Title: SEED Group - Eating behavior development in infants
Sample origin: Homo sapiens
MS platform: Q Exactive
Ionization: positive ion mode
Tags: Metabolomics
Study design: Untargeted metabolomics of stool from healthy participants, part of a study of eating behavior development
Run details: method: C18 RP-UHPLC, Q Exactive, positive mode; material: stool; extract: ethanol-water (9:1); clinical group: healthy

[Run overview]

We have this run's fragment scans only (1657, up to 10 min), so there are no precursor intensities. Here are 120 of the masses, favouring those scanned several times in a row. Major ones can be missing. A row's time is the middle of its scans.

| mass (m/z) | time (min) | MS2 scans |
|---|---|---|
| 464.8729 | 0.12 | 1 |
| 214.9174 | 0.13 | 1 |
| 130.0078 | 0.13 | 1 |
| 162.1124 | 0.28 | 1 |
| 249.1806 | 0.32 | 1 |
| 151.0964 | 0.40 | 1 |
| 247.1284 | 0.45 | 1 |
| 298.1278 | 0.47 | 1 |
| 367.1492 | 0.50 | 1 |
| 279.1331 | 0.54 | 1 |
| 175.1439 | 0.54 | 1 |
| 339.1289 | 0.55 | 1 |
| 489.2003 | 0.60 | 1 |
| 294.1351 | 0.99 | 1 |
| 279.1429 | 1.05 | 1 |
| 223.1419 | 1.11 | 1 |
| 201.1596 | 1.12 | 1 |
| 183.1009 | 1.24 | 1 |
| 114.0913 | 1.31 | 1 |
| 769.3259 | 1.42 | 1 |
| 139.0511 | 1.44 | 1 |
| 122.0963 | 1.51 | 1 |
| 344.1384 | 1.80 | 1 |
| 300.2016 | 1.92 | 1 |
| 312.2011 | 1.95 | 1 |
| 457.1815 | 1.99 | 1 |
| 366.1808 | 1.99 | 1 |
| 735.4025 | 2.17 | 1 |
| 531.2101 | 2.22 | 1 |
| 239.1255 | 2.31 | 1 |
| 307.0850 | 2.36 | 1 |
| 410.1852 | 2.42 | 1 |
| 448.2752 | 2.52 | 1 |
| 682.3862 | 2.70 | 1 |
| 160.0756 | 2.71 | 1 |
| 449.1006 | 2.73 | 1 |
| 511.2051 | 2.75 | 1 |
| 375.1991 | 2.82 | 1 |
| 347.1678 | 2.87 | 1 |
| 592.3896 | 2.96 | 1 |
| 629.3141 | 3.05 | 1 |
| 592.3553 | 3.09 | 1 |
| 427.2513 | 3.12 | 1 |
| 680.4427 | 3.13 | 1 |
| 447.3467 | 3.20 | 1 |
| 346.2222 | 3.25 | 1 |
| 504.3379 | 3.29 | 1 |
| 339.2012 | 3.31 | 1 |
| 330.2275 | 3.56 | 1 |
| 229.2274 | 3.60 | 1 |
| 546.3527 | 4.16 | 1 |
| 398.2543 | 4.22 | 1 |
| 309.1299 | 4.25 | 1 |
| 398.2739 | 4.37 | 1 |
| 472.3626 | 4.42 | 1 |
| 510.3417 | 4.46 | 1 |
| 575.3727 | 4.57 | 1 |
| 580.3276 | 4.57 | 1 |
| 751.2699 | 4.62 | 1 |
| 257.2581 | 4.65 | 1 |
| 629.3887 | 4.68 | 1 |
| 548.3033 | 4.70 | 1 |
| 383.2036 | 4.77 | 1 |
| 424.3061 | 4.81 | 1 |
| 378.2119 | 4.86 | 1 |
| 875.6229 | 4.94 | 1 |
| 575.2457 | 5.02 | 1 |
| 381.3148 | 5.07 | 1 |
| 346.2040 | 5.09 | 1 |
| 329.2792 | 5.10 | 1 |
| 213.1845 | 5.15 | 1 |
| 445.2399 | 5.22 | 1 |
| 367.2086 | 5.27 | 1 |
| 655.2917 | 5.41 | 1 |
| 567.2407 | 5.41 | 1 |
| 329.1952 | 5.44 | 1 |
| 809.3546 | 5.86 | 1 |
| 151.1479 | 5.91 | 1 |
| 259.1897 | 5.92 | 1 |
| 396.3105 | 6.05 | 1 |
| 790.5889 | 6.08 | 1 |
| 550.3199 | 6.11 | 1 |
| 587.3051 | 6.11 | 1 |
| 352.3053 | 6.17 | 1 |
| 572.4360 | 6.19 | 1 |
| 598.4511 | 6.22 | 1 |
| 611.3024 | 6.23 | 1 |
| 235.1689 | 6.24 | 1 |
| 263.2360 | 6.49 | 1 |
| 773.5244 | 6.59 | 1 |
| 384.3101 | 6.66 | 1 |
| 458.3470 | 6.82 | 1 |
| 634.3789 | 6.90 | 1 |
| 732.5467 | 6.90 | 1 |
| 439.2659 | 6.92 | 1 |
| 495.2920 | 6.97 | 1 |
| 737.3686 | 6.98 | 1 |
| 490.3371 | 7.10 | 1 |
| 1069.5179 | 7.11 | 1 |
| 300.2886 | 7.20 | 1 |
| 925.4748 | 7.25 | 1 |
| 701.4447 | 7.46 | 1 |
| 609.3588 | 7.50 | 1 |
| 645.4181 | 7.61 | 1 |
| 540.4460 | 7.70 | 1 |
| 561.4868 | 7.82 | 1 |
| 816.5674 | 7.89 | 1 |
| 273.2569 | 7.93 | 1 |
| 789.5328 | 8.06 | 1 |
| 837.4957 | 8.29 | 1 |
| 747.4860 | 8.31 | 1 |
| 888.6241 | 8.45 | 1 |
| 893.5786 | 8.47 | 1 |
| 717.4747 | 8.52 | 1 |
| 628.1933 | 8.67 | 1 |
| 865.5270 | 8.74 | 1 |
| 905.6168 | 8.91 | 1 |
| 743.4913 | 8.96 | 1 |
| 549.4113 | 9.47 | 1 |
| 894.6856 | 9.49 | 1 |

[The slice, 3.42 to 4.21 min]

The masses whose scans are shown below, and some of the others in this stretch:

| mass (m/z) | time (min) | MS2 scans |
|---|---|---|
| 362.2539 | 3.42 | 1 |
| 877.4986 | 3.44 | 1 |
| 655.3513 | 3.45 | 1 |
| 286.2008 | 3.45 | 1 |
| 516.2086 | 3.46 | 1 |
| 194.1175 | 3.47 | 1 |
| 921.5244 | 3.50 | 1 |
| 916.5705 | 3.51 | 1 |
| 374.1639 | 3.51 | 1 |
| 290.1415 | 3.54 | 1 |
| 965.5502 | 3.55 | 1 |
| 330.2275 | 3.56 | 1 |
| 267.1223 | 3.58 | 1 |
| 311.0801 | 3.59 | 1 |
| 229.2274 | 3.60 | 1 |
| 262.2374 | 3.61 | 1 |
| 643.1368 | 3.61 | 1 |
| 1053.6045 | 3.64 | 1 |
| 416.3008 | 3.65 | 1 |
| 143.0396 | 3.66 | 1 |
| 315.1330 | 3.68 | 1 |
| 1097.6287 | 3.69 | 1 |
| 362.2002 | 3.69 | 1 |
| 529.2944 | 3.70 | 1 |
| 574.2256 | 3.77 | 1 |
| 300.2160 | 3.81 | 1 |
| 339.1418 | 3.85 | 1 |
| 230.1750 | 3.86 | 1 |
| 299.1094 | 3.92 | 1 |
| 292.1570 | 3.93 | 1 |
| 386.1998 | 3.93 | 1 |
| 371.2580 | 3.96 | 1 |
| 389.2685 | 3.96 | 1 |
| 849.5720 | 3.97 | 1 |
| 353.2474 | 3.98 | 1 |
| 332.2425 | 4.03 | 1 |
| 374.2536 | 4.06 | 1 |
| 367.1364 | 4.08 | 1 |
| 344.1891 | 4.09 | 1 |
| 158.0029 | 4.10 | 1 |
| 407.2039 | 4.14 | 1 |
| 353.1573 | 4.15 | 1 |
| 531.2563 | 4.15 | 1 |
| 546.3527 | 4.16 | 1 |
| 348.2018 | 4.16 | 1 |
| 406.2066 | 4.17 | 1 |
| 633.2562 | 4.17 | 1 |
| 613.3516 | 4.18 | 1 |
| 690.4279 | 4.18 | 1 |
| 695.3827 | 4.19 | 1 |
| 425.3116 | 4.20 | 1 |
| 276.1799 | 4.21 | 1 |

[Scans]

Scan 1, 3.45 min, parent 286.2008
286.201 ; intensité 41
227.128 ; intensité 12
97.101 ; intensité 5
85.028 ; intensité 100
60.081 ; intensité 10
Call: The ion is C15H28NO4+. Class: Fatty Acyls.
Annotated peaks: 60.081 C3H10N+; 85.028 C4H5O2+; 97.101 C7H13+ (C8H15NO4 lost); 227.128 C12H19O4+ (C3H9N lost); 286.201 precursor

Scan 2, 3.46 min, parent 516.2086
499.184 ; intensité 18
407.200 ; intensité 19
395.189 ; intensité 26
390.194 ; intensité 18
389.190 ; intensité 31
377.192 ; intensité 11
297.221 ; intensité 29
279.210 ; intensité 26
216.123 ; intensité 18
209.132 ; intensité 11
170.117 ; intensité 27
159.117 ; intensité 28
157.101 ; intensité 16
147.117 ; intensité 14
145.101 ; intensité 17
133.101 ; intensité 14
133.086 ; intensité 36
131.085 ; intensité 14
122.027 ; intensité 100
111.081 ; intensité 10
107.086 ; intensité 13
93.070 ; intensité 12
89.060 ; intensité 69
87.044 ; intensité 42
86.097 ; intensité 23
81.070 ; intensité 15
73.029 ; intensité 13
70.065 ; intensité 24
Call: Best ion formula, uncertain: C24H38NO7S2+.
Structure candidates for C24H37NO7S2 [M+H]+, most likely first: 0.15 CC(=O)C1C(SCC(N)C(=O)O)CC2C3CC=C4CC(OS(=O)(=O)O)CCC4(C)C3CCC21C (in silico); 0.85 not listed
Annotated peaks: 70.065 C4H8N+; 73.029 C3H5O2+; 81.070 C6H9+; 86.097 C5H12N+; 87.044 C4H7O2+; 93.070 C7H9+; 107.086 C8H11+; 111.081 C7H11O+; 122.027 C3H8NO2S+; 131.085 C10H11+; 145.101 C11H13+; 147.117 C11H15+; 157.101 C12H13+; 159.117 C12H15+; 170.117 C9H16NO2+; 209.132 C16H17+; 216.123 C10H18NO4+; 279.210 C21H27+; 297.221 C21H29O+; 390.194 C18H32NO6S+ (C6H6OS lost); 395.189 C21H31O5S+ (C3H7NO2S lost); 499.184 C24H35O7S2+ (NH3 lost)

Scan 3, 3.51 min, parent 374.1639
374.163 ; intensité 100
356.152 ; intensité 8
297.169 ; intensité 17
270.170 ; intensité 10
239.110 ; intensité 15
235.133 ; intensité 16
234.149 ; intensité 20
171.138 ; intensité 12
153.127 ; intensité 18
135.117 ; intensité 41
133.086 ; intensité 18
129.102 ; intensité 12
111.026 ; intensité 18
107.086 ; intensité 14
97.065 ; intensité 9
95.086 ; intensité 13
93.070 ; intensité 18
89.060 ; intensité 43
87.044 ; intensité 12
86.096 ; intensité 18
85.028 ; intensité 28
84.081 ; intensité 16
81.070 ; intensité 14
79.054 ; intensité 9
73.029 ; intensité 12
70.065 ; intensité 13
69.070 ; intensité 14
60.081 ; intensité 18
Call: Precursor loses H2O to 356.152. Formula candidates: C17H28NO6S+ 0.54. Assuming C17H28NO6S+: fragment formulas: 356.152 C17H26NO5S+, 297.169 C16H25O5+, 270.170 C14H24NO4+, 239.110 C13H19O2S+, 235.133 C14H19O3+, 234.149 C14H20NO2+, 171.138 C10H19O2+, 153.127 C10H17O+, 135.117 C10H15+, 111.026 C6H7S+, 107.086 C8H11+, 97.065 C6H9O+, 95.086 C7H11+, 93.070 C7H9+, 89.060 C4H9O2+, 87.044 C4H7O2+, 86.096 C5H12N+, 85.028 C4H5O2+, 84.081 C5H10N+, 81.070 C6H9+, 79.054 C6H7+, 73.029 C3H5O2+, 70.065 C4H8N+, 69.070 C5H9+, 60.081 C3H10N+.

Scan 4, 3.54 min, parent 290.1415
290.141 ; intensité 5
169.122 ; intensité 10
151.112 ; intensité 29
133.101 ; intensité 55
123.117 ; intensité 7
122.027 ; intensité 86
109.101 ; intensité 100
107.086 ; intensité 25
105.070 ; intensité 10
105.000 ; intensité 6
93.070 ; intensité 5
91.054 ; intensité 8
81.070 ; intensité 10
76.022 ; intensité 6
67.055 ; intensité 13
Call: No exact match. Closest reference: 3-hydroxydecanoyl cysteine, CCCCCCCC(O)CC(=O)NC(CS)C(=O)O ([M+H]+ 292.1577), shifted by -2.0157 (-H2). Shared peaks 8, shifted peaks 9. So [M+H]+ of C13H23NO4S. Treat the relationship as a lead only.
Annotated peaks: 67.055 C5H7+; 76.022 C2H6NS+; 81.070 C6H9+; 91.054 C7H7+; 93.070 C7H9+ (C6H15NO4S lost); 105.000 C3H5O2S+ (C10H19NO2 lost); 105.070 C8H9+; 107.086 C8H11+ (C5H13NO4S lost); 109.101 C8H13+ (C5H11NO4S lost); 122.027 C3H8NO2S+ (C10H16O2 lost); 123.117 C9H15+ (C4H9NO4S lost); 151.112 C10H15O+ (C3H9NO3S lost); 290.141 precursor

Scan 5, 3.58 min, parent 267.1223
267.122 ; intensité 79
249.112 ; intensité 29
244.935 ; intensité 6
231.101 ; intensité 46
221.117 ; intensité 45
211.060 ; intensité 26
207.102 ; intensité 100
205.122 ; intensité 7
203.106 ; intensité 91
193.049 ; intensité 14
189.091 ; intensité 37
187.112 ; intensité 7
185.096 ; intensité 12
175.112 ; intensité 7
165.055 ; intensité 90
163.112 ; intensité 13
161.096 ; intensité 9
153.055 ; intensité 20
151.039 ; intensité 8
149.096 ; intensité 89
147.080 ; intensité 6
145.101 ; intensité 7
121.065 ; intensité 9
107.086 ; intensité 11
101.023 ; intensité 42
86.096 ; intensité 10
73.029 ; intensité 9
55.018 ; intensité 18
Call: Best ion formula, uncertain: C14H19O5+.
Annotated peaks: 55.018 C3H3O+; 73.029 C3H5O2+ (C11H14O3 lost); 101.023 C4H5O3+ (C10H14O2 lost); 107.086 C8H11+ (C6H8O5 lost); 121.065 C8H9O+ (C6H10O4 lost); 145.101 C11H13+ (C3H6O5 lost); 147.080 C10H11O+ (C4H8O4 lost); 149.096 C10H13O+ (C4H6O4 lost); 151.039 C8H7O3+ (C6H12O2 lost); 153.055 C8H9O3+ (C6H10O2 lost); 161.096 C11H13O+ (C3H6O4 lost); 163.112 C11H15O+ (C3H4O4 lost); 165.055 C9H9O3+ (C5H10O2 lost); 175.112 C12H15O+ (C2H4O4 lost); 185.096 C13H13O+; 187.112 C13H15O+ (CH4O4 lost); 189.091 C12H13O2+ (C2H6O3 lost); 193.049 C10H9O4+ (C4H10O lost); 203.106 C13H15O2+ (CH2O2 + H2O lost); 205.122 C13H17O2+ (CH2O3 lost); 207.102 C12H15O3+ (C2H4O2 lost); 211.060 C10H11O5+ (C4H8 lost); 221.117 C13H17O3+ (CH2O2 lost); 231.101 C14H15O3+ (2 H2O lost); 249.112 C14H17O4+ (H2O lost); 267.122 precursor

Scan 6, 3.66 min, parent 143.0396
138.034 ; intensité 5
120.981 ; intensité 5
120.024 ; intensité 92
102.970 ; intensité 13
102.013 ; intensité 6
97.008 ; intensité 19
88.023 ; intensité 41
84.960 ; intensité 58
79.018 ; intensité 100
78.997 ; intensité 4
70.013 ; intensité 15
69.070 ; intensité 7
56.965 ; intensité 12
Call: Fragments with one fitting formula: 69.070 C5H9+.

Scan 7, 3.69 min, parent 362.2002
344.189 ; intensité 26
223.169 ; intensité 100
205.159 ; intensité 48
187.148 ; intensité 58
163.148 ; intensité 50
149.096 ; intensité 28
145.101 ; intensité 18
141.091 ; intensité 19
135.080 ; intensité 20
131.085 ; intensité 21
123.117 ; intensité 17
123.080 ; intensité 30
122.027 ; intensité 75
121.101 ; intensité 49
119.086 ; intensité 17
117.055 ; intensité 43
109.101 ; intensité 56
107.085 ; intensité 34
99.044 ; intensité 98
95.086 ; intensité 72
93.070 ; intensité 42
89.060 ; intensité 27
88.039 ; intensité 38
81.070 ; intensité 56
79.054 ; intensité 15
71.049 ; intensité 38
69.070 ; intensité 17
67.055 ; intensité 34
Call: Ion C17H32NO5S+, likely [M+H]+ of C17H31NO5S; structure open.
Annotated peaks: 67.055 C5H7+; 69.070 C5H9+; 71.049 C4H7O+; 79.054 C6H7+; 81.070 C6H9+; 88.039 C3H6NO2+; 93.070 C7H9+; 95.086 C7H11+; 99.044 C5H7O2+; 107.085 C8H11+; 109.101 C8H13+; 117.055 C5H9O3+; 119.086 C9H11+; 121.101 C9H13+; 122.027 C3H8NO2S+; 123.080 C8H11O+; 123.117 C9H15+; 131.085 C10H11+; 135.080 C9H11O+; 141.091 C8H13O2+; 145.101 C11H13+; 149.096 C10H13O+; 163.148 C12H19+ (C5H13NO5S lost); 187.148 C14H19+; 205.159 C14H21O+; 223.169 C14H23O2+ (C3H9NO3S lost); 344.189 C17H30NO4S+ (H2O lost)

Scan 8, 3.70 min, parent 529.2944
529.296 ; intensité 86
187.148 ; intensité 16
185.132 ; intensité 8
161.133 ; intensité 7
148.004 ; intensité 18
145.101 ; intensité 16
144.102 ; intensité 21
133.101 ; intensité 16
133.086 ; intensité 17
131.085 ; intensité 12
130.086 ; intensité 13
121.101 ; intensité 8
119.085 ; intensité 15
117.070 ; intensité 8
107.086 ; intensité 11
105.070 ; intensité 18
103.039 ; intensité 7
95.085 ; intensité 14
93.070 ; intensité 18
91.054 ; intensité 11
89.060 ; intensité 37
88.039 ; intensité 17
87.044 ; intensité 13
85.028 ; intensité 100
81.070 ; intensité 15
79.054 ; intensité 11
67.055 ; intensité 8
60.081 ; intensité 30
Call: Fragments with one fitting formula: 161.133 C12H17+, 145.101 C11H13+, 144.102 C7H14NO2+, 131.085 C10H11+, 130.086 C6H12NO2+, 121.101 C9H13+, 119.085 C9H11+, 117.070 C9H9+, 107.086 C8H11+, 105.070 C8H9+, 103.039 C4H7O3+, 95.085 C7H11+, 93.070 C7H9+, 91.054 C7H7+, 89.060 C4H9O2+, 88.039 C3H6NO2+, 87.044 C4H7O2+, 85.028 C4H5O2+, 81.070 C6H9+, 79.054 C6H7+, 67.055 C5H7+, 60.081 C3H10N+. Commonly read as 89.060 (polyethylene glycol unit), 85.028 (the acylcarnitine marker), though other structures fit. Formula candidates: C26H45N2O7S+ 0.24.

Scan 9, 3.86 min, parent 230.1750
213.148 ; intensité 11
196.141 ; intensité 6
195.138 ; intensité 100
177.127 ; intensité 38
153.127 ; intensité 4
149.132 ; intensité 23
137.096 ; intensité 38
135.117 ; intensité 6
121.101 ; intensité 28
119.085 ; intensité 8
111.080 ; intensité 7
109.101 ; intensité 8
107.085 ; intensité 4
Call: Level 3: related to the [M+NH4]+ ion of 2-((1S)-1-Hydroxypentyl)-4-methoxy-2,3-dihydropyran-6-one, CCCCC(O)C1CC(OC)=CC(=O)O1, with +CH2 -O (-1.9793 Da). (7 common, 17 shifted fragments) Formula C12H20O3, [M+NH4]+. The formula is firmer than the structure.
Annotated peaks: 107.085 C8H11+; 109.101 C8H13+ (C4H11NO3 lost); 111.080 C7H11O+ (C5H13NO2 lost); 119.085 C9H11+; 121.101 C9H13+; 135.117 C10H15+; 137.096 C9H13O+; 149.132 C11H17+; 153.127 C10H17O+ (C2H7NO2 lost); 177.127 C12H17O+ (2 H2O + NH3 lost); 195.138 C12H19O2+ (H2O + NH3 lost); 213.148 C12H21O3+ (NH3 lost)

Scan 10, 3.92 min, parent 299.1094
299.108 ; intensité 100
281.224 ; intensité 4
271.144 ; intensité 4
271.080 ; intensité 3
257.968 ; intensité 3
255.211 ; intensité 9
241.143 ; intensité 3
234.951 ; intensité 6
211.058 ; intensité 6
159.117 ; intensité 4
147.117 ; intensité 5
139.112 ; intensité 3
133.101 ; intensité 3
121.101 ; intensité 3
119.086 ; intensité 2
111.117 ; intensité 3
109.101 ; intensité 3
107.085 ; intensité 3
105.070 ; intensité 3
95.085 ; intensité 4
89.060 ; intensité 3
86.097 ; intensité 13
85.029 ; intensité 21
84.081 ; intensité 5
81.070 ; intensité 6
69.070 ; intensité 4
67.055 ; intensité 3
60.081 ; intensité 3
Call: Fragments with one fitting formula: 159.117 C12H15+, 147.117 C11H15+, 139.112 C9H15O+, 121.101 C9H13+, 119.086 C9H11+, 111.117 C8H15+, 109.101 C8H13+, 107.085 C8H11+, 105.070 C8H9+, 95.085 C7H11+, 89.060 C4H9O2+, 86.097 C5H12N+, 85.029 C4H5O2+, 84.081 C5H10N+, 81.070 C6H9+, 69.070 C5H9+, 67.055 C5H7+, 60.081 C3H10N+. Commonly read as 86.097 (leucine or isoleucine immonium), 85.029 (the acylcarnitine marker), 84.081 (lysine or pipecolate immonium), though other structures fit.

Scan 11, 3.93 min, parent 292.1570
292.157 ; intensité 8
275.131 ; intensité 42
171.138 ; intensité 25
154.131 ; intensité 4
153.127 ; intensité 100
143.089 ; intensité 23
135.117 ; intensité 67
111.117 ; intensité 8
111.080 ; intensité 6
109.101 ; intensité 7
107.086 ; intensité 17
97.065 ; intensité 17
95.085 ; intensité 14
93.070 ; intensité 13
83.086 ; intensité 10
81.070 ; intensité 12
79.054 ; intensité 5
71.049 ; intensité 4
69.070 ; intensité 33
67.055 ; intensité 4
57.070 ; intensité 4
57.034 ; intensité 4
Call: The ion is C13H26NO4S+. Class: Carboxylic acids and derivatives.
Annotated peaks: 57.034 C3H5O+; 57.070 C4H9+; 67.055 C5H7+; 69.070 C5H9+; 71.049 C4H7O+; 79.054 C6H7+; 81.070 C6H9+; 83.086 C6H11+; 93.070 C7H9+; 95.085 C7H11+ (C6H15NO4S lost); 97.065 C6H9O+ (C7H17NO3S lost); 107.086 C8H11+; 109.101 C8H13+ (C5H13NO4S lost); 111.080 C7H11O+ (C6H15NO3S lost); 111.117 C8H15+ (C5H11NO4S lost); 135.117 C10H15+; 143.089 C8H15S+ (C5H11NO4 lost); 153.127 C10H17O+ (C3H9NO3S lost); 171.138 C10H19O2+ (C3H7NO2S lost); 275.131 C13H23O4S+ (NH3 lost); 292.157 precursor

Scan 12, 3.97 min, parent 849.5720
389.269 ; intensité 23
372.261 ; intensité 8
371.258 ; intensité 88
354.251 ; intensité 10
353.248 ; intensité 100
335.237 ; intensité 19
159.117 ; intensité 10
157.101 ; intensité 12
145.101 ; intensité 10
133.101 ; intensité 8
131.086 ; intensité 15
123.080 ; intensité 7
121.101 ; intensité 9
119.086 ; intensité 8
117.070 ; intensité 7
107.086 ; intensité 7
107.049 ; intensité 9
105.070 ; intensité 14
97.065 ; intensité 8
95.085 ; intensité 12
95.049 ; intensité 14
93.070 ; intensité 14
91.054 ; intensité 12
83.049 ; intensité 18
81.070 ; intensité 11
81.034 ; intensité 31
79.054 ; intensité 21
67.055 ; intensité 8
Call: The ion is C48H81O12+.
Annotated peaks: 67.055 C5H7+; 79.054 C6H7+; 81.034 C5H5O+; 81.070 C6H9+; 83.049 C5H7O+; 91.054 C7H7+; 93.070 C7H9+; 95.049 C6H7O+; 95.085 C7H11+; 97.065 C6H9O+; 105.070 C8H9+; 107.049 C7H7O+; 107.086 C8H11+; 117.070 C9H9+; 119.086 C9H11+; 121.101 C9H13+; 123.080 C8H11O+; 131.086 C10H11+; 145.101 C11H13+; 157.101 C12H13+; 159.117 C12H15+; 335.237 C24H31O+; 353.248 C24H33O2+; 371.258 C24H35O3+; 389.269 C24H37O4+

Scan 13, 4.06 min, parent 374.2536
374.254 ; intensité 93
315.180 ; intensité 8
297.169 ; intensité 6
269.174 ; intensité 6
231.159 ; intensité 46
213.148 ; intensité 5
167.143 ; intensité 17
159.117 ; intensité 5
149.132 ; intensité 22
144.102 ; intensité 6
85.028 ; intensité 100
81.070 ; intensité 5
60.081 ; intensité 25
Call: Level 3: CAR 12:1;O2 | C19H35NO6 | [M+H]+.
Annotated peaks: 60.081 C3H10N+; 81.070 C6H9+; 85.028 C4H5O2+; 144.102 C7H14NO2+; 149.132 C11H17+; 159.117 C12H15+; 167.143 C11H19O+; 213.148 C12H21O3+ (C7H15NO3 lost); 231.159 C12H23O4+ (C7H13NO2 lost); 269.174 C15H25O4+ (C4H11NO2 lost); 297.169 C16H25O5+; 315.180 C16H27O6+ (C3H9N lost); 374.254 precursor

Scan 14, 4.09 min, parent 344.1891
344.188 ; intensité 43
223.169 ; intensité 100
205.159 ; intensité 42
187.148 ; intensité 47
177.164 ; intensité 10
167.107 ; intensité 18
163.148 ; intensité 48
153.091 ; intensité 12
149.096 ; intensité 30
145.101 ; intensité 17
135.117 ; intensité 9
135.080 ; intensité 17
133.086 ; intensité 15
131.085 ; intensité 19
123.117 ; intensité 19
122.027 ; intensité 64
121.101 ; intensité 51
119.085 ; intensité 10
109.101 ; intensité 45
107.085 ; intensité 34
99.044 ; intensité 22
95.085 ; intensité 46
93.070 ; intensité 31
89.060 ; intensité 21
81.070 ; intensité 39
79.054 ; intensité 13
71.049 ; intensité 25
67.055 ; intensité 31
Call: Ion C17H30NO4S+, likely [M+H]+ of C17H29NO4S; structure open.
Annotated peaks: 67.055 C5H7+; 71.049 C4H7O+; 79.054 C6H7+; 81.070 C6H9+; 93.070 C7H9+; 95.085 C7H11+; 99.044 C5H7O2+; 107.085 C8H11+; 109.101 C8H13+; 119.085 C9H11+; 121.101 C9H13+; 122.027 C3H8NO2S+; 123.117 C9H15+; 131.085 C10H11+; 135.080 C9H11O+; 135.117 C10H15+; 145.101 C11H13+; 149.096 C10H13O+ (C7H17NO3S lost); 153.091 C9H13O2+ (C8H17NO2S lost); 163.148 C12H19+ (C5H11NO4S lost); 167.107 C10H15O2+ (C7H15NO2S lost); 177.164 C13H21+ (C4H9NO4S lost); 187.148 C14H19+; 205.159 C14H21O+ (C3H9NO3S lost); 223.169 C14H23O2+ (C3H7NO2S lost); 344.188 precursor

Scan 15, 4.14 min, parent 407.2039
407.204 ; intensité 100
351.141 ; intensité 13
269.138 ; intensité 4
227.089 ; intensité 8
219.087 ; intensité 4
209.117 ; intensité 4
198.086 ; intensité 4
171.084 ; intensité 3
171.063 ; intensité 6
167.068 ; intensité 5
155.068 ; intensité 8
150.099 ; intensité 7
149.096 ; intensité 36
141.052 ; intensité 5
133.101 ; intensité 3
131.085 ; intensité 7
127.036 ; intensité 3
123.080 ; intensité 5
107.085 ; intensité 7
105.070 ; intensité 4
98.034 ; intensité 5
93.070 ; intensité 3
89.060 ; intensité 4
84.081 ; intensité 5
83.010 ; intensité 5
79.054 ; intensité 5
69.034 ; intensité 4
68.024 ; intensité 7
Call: Precursor loses C4H8 to 351.141. Fragments with one fitting formula: 149.096 C10H13O+, 131.085 C10H11+, 107.085 C8H11+, 105.070 C8H9+, 93.070 C7H9+, 89.060 C4H9O2+, 84.081 C5H10N+, 79.054 C6H7+, 69.034 C4H5O+, 68.024 C2H2N3+.

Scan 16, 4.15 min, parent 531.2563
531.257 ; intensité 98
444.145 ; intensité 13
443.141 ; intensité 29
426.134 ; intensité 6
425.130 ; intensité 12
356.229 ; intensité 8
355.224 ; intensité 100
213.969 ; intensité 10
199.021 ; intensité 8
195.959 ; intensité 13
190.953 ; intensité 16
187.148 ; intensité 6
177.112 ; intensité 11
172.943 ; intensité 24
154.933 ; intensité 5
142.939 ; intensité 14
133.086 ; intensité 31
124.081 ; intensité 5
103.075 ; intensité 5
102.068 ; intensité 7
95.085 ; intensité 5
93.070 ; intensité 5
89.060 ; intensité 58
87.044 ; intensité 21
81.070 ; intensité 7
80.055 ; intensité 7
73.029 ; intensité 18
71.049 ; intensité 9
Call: Ion C27H40NaO9+, likely [M+Na]+ of C27H40O9; structure open.
Structure candidates for C27H40O9 [M+Na]+, most likely first: 0.39 CC12CCC(O)CC1=CCC1C2CCC2(C)C(C(=O)COC3OC(C(=O)O)C(O)C(O)C3O)CCC12; 0.04 CC(=O)C1(O)CCC2C3CCC4CC(OC5OC(C(=O)O)C(O)C(O)C5O)=CCC4(C)C3CCC21C; 0.57 not listed
Annotated peaks: 71.049 C4H7O+; 73.029 C3H5O2+; 81.070 C6H9+; 87.044 C4H7O2+; 89.060 C4H9O2+; 93.070 C7H9+; 95.085 C7H11+; 103.075 C5H11O2+; 177.112 C8H17O4+; 187.148 C14H19+; 199.021 C6H8NaO6+; 355.224 C21H32NaO3+ (C6H8O6 lost); 531.257 precursor

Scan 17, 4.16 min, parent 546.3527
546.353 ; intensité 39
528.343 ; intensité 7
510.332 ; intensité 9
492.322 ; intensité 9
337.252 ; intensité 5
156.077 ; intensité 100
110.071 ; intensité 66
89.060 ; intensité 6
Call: Ion C30H48N3O6+, likely [M+H]+ of C30H47N3O6; structure open. Class: Steroids and steroid derivatives.
Structure candidates for C30H47N3O6 [M+H]+, most likely first: 0.14 His-CA, CC(CCC(=O)NC(Cc1cnc[nH]1)C(=O)O)C1CCC2C3C(O)CC4CC(O)CCC4(C)C3CC(O)C12C; 0.08 His-bMCA, CC(CCC(=O)NC(Cc1cnc[nH]1)C(=O)O)C1CCC2C3C(O)C(O)C4CC(O)CCC4(C)C3CCC12C (in silico); 0.78 not listed
Annotated peaks: 110.071 C5H8N3+; 156.077 C6H10N3O2+; 337.252 C24H33O+; 492.322 C30H42N3O3+ (3 H2O lost); 510.332 C30H44N3O4+ (2 H2O lost); 528.343 C30H46N3O5+ (H2O lost); 546.353 precursor

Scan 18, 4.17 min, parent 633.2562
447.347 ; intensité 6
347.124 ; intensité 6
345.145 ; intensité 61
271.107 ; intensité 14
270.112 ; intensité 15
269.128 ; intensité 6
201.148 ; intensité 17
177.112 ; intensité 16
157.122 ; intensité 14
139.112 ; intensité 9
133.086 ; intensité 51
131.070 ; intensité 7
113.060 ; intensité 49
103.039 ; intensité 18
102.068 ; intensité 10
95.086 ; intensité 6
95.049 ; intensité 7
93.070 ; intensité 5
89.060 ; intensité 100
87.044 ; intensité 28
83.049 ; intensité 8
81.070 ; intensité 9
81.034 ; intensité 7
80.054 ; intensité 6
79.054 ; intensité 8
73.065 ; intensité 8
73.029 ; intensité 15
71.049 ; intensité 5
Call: Fragments with one fitting formula: 157.122 C9H17O2+, 139.112 C9H15O+, 131.070 C6H11O3+, 113.060 C6H9O2+, 103.039 C4H7O3+, 95.086 C7H11+, 95.049 C6H7O+, 93.070 C7H9+, 89.060 C4H9O2+, 87.044 C4H7O2+, 83.049 C5H7O+, 81.070 C6H9+, 81.034 C5H5O+, 79.054 C6H7+, 73.065 C4H9O+, 73.029 C3H5O2+, 71.049 C4H7O+. Commonly read as 89.060 (polyethylene glycol unit), though other structures fit.

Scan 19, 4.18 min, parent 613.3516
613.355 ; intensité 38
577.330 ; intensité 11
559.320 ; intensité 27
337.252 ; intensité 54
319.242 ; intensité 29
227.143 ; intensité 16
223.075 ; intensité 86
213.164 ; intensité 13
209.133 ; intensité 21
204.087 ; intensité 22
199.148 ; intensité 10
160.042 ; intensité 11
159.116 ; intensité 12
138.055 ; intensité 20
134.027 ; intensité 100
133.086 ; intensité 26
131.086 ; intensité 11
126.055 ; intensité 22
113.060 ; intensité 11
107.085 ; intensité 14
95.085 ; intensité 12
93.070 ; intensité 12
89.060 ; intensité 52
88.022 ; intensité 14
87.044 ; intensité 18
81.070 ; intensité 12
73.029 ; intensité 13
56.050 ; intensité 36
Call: Ion C31H53N2O8S+, likely [M+H]+ of C31H52N2O8S; structure open. Class: Steroids and steroid derivatives.
Structure candidates for C31H52N2O8S [M+H]+, most likely first: 0.11 CC(O)C(NC(=O)C(CS)NC(=O)CCC(C)C1CCC2C3C(O)CC4CC(O)CCC4(C)C3CC(O)C12C)C(=O)O (in silico); 0.89 not listed
Annotated peaks: 56.050 C3H6N+; 73.029 C3H5O2+; 81.070 C6H9+; 87.044 C4H7O2+; 88.022 C3H6NS+; 93.070 C7H9+; 95.085 C7H11+; 107.085 C8H11+; 113.060 C6H9O2+; 126.055 C6H8NO2+; 131.086 C10H11+; 134.027 C4H8NO2S+; 138.055 C7H8NO2+; 159.116 C12H15+; 160.042 C6H10NO2S+; 199.148 C15H19+; 204.087 C8H14NO5+; 213.164 C16H21+; 227.143 C16H19O+; 559.320 C31H47N2O5S+ (3 H2O lost); 577.330 C31H49N2O6S+ (2 H2O lost); 613.355 precursor

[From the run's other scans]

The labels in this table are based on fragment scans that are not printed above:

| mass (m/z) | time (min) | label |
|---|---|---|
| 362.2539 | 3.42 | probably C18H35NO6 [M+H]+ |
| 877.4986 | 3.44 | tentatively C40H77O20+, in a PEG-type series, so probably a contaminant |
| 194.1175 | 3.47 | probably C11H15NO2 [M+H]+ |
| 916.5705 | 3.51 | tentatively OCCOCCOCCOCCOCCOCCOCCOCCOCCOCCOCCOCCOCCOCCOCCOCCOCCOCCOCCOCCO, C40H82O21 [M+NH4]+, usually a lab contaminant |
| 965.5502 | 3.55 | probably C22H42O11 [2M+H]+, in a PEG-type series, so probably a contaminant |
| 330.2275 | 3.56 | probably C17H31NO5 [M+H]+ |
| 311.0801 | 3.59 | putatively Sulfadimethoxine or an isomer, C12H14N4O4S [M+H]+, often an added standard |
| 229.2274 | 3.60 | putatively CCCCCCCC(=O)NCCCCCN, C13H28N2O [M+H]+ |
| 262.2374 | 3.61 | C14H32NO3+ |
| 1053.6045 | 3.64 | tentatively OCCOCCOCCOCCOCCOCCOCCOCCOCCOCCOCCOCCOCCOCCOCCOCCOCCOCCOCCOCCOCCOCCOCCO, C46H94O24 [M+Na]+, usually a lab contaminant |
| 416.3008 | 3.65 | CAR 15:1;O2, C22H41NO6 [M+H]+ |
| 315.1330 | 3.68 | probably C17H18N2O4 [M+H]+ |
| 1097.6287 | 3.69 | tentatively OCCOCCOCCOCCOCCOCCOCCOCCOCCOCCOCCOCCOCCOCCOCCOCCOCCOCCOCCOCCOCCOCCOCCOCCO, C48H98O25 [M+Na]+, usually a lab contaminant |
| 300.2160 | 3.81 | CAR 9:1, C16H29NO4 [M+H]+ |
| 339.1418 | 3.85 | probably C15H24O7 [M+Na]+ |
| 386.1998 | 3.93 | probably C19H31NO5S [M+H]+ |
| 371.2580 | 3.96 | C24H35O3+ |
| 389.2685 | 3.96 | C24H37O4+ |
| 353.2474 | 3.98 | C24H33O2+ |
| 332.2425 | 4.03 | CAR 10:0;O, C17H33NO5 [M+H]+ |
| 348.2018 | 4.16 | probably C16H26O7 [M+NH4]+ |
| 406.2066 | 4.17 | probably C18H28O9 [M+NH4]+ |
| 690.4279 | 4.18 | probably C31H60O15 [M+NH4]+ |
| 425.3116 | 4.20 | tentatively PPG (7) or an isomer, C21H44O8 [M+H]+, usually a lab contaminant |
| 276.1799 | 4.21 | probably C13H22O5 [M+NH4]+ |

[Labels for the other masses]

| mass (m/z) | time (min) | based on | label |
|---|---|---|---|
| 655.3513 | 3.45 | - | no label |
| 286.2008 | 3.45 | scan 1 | C15H28NO4+ |
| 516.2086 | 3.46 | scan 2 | tentatively C24H38NO7S2+ |
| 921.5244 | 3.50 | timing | probably [M+Na]+ of the molecule that gives 916.5705 (C40H82O21), usually a lab contaminant |
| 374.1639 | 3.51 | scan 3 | no label |
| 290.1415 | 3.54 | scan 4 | probably C13H23NO4S [M+H]+ |
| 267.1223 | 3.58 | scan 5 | tentatively C14H19O5+ |
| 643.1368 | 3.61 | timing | probably [2M+Na]+ of the molecule that gives 311.0801 (putatively Sulfadimethoxine or an isomer), often an added standard |
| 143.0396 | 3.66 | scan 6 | no label |
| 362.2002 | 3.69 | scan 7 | probably C17H31NO5S [M+H]+ |
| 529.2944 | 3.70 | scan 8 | no label |
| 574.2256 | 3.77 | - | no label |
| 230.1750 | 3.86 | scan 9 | probably C12H20O3 [M+NH4]+ |
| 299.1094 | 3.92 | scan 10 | no label |
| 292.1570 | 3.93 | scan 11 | C13H26NO4S+ |
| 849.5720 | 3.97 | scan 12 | C48H81O12+ |
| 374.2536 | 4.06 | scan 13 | CAR 12:1;O2, C19H35NO6 [M+H]+ |
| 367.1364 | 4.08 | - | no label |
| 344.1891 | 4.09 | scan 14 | probably C17H29NO4S [M+H]+ |
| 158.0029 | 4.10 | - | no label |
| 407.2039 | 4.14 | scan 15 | no label |
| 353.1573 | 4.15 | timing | probably [M+Na]+ of the molecule that gives 348.2018 (C16H26O7) |
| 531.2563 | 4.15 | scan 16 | probably C27H40O9 [M+Na]+ |
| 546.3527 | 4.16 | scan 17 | probably C30H47N3O6 [M+H]+ |
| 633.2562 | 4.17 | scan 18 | no label |
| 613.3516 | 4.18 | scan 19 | probably C31H52N2O8S [M+H]+ |
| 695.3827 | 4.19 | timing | probably [M+Na]+ of the molecule that gives 690.4279 (C31H60O15) |

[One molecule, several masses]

- At 3.51 min, 2 masses probably come from one molecule, tentatively OCCOCCOCCOCCOCCOCCOCCOCCOCCOCCOCCOCCOCCOCCOCCOCCOCCOCCOCCOCCO (C40H82O21), usually a lab contaminant: 916.5705 [M+NH4]+ and 921.5244 [M+Na]+.
- At 3.59 min, 2 masses probably come from one molecule, putatively Sulfadimethoxine or an isomer (C12H14N4O4S), often an added standard: 311.0801 [M+H]+ and 643.1368 [2M+Na]+.
- At 4.16 min, 2 masses probably come from one molecule, C16H26O7: 348.2018 [M+NH4]+ and 353.1573 [M+Na]+.
- At 4.18 min, 2 masses probably come from one molecule, C31H60O15: 690.4279 [M+NH4]+ and 695.3827 [M+Na]+.